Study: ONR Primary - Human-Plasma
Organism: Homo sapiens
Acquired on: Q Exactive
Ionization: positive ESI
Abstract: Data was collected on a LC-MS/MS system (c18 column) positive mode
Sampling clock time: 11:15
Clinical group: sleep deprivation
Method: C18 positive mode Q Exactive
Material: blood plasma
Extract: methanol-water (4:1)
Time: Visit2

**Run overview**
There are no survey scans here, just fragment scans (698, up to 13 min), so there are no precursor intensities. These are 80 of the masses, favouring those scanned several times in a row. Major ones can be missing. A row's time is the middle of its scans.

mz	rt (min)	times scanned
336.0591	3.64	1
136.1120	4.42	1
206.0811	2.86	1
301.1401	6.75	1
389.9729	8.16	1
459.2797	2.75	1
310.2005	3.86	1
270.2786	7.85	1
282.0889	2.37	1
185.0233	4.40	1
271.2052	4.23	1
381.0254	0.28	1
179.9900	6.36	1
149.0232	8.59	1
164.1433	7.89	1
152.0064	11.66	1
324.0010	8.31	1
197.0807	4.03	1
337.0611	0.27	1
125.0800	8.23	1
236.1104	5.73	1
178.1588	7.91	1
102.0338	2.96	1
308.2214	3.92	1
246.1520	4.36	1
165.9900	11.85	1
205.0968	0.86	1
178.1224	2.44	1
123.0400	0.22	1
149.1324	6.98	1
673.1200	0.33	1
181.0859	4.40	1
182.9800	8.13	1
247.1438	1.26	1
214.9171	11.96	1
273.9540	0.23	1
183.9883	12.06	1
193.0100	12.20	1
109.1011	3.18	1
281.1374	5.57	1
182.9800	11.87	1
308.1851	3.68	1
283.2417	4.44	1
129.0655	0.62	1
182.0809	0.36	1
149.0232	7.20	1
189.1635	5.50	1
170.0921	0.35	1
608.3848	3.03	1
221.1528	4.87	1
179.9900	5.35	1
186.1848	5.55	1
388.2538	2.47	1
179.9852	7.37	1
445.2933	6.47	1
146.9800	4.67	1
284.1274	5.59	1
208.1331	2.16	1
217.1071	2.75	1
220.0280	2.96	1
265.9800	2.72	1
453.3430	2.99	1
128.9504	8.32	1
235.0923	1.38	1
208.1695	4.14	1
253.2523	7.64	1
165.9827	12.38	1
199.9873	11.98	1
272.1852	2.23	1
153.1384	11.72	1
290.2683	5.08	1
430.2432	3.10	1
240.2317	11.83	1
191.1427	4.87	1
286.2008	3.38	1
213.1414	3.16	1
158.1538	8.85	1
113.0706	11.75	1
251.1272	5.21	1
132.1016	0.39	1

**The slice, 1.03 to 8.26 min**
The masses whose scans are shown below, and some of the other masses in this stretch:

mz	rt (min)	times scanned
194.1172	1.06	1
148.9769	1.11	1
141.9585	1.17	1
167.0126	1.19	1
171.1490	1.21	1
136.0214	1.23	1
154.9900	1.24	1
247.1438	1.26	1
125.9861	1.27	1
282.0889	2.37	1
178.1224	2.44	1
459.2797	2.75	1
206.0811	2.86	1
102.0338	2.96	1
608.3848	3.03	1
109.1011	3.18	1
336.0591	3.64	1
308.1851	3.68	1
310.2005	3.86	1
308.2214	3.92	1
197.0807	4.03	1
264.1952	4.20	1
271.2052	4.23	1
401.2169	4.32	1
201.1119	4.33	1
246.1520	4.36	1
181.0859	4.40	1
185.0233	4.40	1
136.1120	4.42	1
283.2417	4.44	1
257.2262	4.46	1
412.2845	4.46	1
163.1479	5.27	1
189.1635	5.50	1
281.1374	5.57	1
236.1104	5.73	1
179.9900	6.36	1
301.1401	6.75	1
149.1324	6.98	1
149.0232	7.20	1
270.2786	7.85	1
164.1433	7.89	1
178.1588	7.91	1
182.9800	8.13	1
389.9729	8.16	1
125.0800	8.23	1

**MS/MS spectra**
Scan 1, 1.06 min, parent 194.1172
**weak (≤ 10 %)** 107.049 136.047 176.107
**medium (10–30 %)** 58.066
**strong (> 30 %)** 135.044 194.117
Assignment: [M]+ of C11H16NO2; a weak lead is (4-carboxyphenyl)methyl-trimethylazanium, C[N+](C)(C)Cc1ccc(C(=O)O)cc1 or something close to it.
Peak formulas, by exact mass:
194.117: C11H16NO2+ precursor
176.107: C11H14NO+ (H2O lost)
135.044: C8H7O2+ (C3H9N lost)
107.049: C7H7O+ (C4H9NO lost)
58.066: C3H8N+
Ranked candidates for C11H16NO2 [M]+:
(4-carboxyphenyl)methyl-trimethylazanium, C[N+](C)(C)Cc1ccc(C(=O)O)cc1, p=39%
(3-carboxyphenyl)methyl-trimethylazanium, C[N+](C)(C)Cc1cccc(C(=O)O)c1, p=6%
none of these, p=55%

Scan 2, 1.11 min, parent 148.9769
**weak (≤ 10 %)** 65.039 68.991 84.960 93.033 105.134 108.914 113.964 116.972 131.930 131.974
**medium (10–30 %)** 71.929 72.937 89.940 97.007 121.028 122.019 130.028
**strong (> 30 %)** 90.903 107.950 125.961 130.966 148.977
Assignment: Likely inorganic or metal-containing ion.

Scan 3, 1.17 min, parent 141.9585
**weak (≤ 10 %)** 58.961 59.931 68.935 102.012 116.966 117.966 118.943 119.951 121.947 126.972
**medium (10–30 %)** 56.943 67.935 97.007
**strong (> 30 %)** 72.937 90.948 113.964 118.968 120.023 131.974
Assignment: Likely inorganic or metal-containing ion.

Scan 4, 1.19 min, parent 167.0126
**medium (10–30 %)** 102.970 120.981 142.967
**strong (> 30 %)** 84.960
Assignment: Likely inorganic or metal-containing ion.

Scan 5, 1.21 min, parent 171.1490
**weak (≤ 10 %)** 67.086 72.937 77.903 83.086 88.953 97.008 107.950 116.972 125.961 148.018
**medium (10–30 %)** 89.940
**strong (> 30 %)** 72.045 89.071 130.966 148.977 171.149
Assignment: Tentative composition C9H19N2O+.

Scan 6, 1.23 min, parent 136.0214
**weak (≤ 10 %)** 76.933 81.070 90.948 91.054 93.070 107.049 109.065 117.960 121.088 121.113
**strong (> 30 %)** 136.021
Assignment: Tentative composition C7H6NS+. A better scan would help confirm this.

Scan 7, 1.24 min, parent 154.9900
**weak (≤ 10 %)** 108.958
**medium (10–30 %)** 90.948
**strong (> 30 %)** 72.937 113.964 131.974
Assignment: Likely inorganic or metal-containing ion.

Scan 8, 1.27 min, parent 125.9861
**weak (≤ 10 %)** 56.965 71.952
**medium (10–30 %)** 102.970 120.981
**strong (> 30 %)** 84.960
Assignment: Probably not a sample metabolite as such: calcium adduct ion, CaC3H4NO2+.

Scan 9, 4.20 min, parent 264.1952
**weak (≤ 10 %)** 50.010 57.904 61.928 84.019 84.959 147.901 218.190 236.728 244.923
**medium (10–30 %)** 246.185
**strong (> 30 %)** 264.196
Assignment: Ion formula C16H26NO2+; adduct and structure open.

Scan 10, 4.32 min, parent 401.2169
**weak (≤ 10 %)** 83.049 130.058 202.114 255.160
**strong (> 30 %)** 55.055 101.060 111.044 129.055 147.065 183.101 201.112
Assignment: Ion formula C20H33O8+; adduct and structure open. Likely class: Carboxylic acids and derivatives.
Peak formulas, by exact mass:
255.160: C14H23O4+
201.112: C10H17O4+
183.101: C10H15O3+
147.065: C6H11O4+
129.055: C6H9O3+
111.044: C6H7O2+
101.060: C5H9O2+
83.049: C5H7O+
55.055: C4H7+

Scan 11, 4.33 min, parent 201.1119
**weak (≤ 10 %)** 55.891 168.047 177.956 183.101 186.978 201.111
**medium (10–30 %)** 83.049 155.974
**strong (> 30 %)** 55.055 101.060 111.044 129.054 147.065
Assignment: Ion formula C10H17O4+; adduct and structure open. May be an in-source fragment.
Peak formulas, by exact mass:
201.111: C10H17O4+ precursor
183.101: C10H15O3+ (H2O lost)
147.065: C6H11O4+ (C4H6 lost)
129.054: C6H9O3+ (C4H8O lost)
111.044: C6H7O2+ (C4H10O2 lost)
101.060: C5H9O2+
83.049: C5H7O+
55.055: C4H7+

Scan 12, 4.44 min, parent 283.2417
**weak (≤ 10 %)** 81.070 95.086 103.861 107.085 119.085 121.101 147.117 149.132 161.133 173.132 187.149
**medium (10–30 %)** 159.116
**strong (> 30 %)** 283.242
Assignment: Ion formula C21H31+; adduct and structure open.
Peak formulas, by exact mass:
283.242: C21H31+ precursor
187.149: C14H19+ (C7H12 lost)
173.132: C13H17+
161.133: C12H17+
159.116: C12H15+
149.132: C11H17+
147.117: C11H15+
121.101: C9H13+
119.085: C9H11+
107.085: C8H11+
95.086: C7H11+
81.070: C6H9+
Ranked candidates:
C=CC1CCC2C3C(O)CC4CC(O)CCC4(C)C3CCC12C as [M+H-2H2O]+, p=5%
C=C1CCC(=CC=C2CCCC3(C)C(C)CCC23)C(=C)C1 as [M+H]+, p=4%
CC1CC(O)CC2=CCC3C(CCC4(C)C3CCC4(C)O)C21C as [M+H-2H2O]+, p=4%
pregnenediol, CC(O)C1CCC2C3CC=C4CC(O)CCC4(C)C3CCC12C as [M+H-2H2O]+, p=3%
none of these, p=84%

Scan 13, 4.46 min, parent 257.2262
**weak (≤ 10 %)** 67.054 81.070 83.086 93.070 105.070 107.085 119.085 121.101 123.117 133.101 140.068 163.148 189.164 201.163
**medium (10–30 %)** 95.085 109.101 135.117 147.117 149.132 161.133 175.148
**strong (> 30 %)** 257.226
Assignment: Ion formula C19H29+; adduct and structure open. Likely class: Steroids and steroid derivatives.
Peak formulas, by exact mass:
257.226: C19H29+ precursor
201.163: C15H21+ (C4H8 lost)
189.164: C14H21+ (C5H8 lost)
175.148: C13H19+ (C6H10 lost)
163.148: C12H19+ (C7H10 lost)
161.133: C12H17+ (C7H12 lost)
149.132: C11H17+
147.117: C11H15+
135.117: C10H15+
133.101: C10H13+
123.117: C9H15+
121.101: C9H13+
119.085: C9H11+
109.101: C8H13+
107.085: C8H11+
105.070: C8H9+
95.085: C7H11+
93.070: C7H9+
83.086: C6H11+
81.070: C6H9+
67.054: C5H7+
Ranked candidates:
Androstane-3,17-diol, CC12CCC3C(CCC4CC(O)CCC43C)C1CCC2O as [M+H-2H2O]+, p=17%
CC12CCCC1C1CC=C3CC(O)CCC3(C)C1CC2 as [M+H-H2O]+, p=9%
CC12CCCC=C1CCC1C2CCC2(C)C(O)CCC12 as [M+H-H2O]+, p=9%
none of these, p=65%

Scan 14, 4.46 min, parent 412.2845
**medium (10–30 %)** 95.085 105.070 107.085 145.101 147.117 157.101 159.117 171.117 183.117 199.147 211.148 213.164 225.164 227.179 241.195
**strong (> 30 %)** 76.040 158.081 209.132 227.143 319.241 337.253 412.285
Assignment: Ion formula C26H38NO3+; adduct and structure open. Likely class: Steroids and steroid derivatives.
Peak formulas, by exact mass:
412.285: C26H38NO3+ precursor
337.253: C24H33O+ (C2H5NO2 lost)
319.241: C24H31+ (C2H7NO3 lost)
241.195: C18H25+
227.179: C17H23+
227.143: C16H19O+
225.164: C17H21+
213.164: C16H21+
211.148: C16H19+
209.132: C16H17+
199.147: C15H19+
183.117: C14H15+
171.117: C13H15+
159.117: C12H15+
158.081: C7H12NO3+
157.101: C12H13+
147.117: C11H15+
145.101: C11H13+
107.085: C8H11+
105.070: C8H9+
95.085: C7H11+
76.040: C2H6NO2+

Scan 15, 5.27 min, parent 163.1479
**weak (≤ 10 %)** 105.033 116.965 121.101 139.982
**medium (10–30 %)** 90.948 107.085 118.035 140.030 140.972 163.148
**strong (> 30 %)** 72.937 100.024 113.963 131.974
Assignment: Ion formula C12H19+; adduct and structure open. A better scan would help confirm this. Some main peaks are unassigned, so the spectrum may be mixed.

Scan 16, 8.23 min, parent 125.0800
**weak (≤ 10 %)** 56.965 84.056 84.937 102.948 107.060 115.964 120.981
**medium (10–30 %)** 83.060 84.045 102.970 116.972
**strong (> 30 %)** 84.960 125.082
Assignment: No annotation.

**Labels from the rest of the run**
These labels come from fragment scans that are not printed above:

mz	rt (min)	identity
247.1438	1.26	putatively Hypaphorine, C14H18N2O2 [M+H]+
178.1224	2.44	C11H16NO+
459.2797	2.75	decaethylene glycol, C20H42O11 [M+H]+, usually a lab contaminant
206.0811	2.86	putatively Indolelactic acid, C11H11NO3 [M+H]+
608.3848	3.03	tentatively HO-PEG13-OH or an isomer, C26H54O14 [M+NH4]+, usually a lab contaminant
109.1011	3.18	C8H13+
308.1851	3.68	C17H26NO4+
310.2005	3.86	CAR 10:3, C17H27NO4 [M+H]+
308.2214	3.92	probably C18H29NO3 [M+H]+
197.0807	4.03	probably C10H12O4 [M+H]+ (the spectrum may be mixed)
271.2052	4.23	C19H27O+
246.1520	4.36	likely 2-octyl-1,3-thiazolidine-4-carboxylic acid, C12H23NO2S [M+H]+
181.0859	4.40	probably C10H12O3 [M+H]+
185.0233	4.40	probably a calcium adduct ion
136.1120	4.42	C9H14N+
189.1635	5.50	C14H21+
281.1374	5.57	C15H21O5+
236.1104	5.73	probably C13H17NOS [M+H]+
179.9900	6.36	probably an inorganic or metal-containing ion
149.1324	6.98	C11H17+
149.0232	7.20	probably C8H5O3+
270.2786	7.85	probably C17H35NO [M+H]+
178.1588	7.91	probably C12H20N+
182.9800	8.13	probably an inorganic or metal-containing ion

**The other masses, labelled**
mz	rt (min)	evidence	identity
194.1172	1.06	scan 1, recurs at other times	tentatively (4-carboxyphenyl)methyl-trimethylazanium or an isomer, C11H16NO2 [M]+, usually a lab contaminant (perhaps background, or a peak's tail)
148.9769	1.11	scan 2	probably an inorganic or metal-containing ion
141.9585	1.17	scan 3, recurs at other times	probably an inorganic or metal-containing ion (perhaps background, or a peak's tail)
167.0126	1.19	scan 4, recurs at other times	probably an inorganic or metal-containing ion (perhaps background, or a peak's tail)
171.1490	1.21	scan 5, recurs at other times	tentatively C9H19N2O+ (perhaps background, or a peak's tail)
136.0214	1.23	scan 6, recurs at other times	tentatively C7H6NS+ (perhaps background, or a peak's tail)
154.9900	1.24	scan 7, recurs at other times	probably an inorganic or metal-containing ion (perhaps background, or a peak's tail)
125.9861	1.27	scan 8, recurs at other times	probably a calcium adduct ion (perhaps background, or a peak's tail)
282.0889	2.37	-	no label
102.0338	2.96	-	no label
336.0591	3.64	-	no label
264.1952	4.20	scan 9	probably C16H26NO2+
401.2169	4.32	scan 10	C20H33O8+
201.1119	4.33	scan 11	C10H17O4+
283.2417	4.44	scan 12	C21H31+
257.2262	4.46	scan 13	C19H29+
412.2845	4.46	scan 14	C26H38NO3+
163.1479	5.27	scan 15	probably C12H19+ (the spectrum may be mixed)
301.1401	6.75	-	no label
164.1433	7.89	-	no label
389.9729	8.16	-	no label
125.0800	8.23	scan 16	no label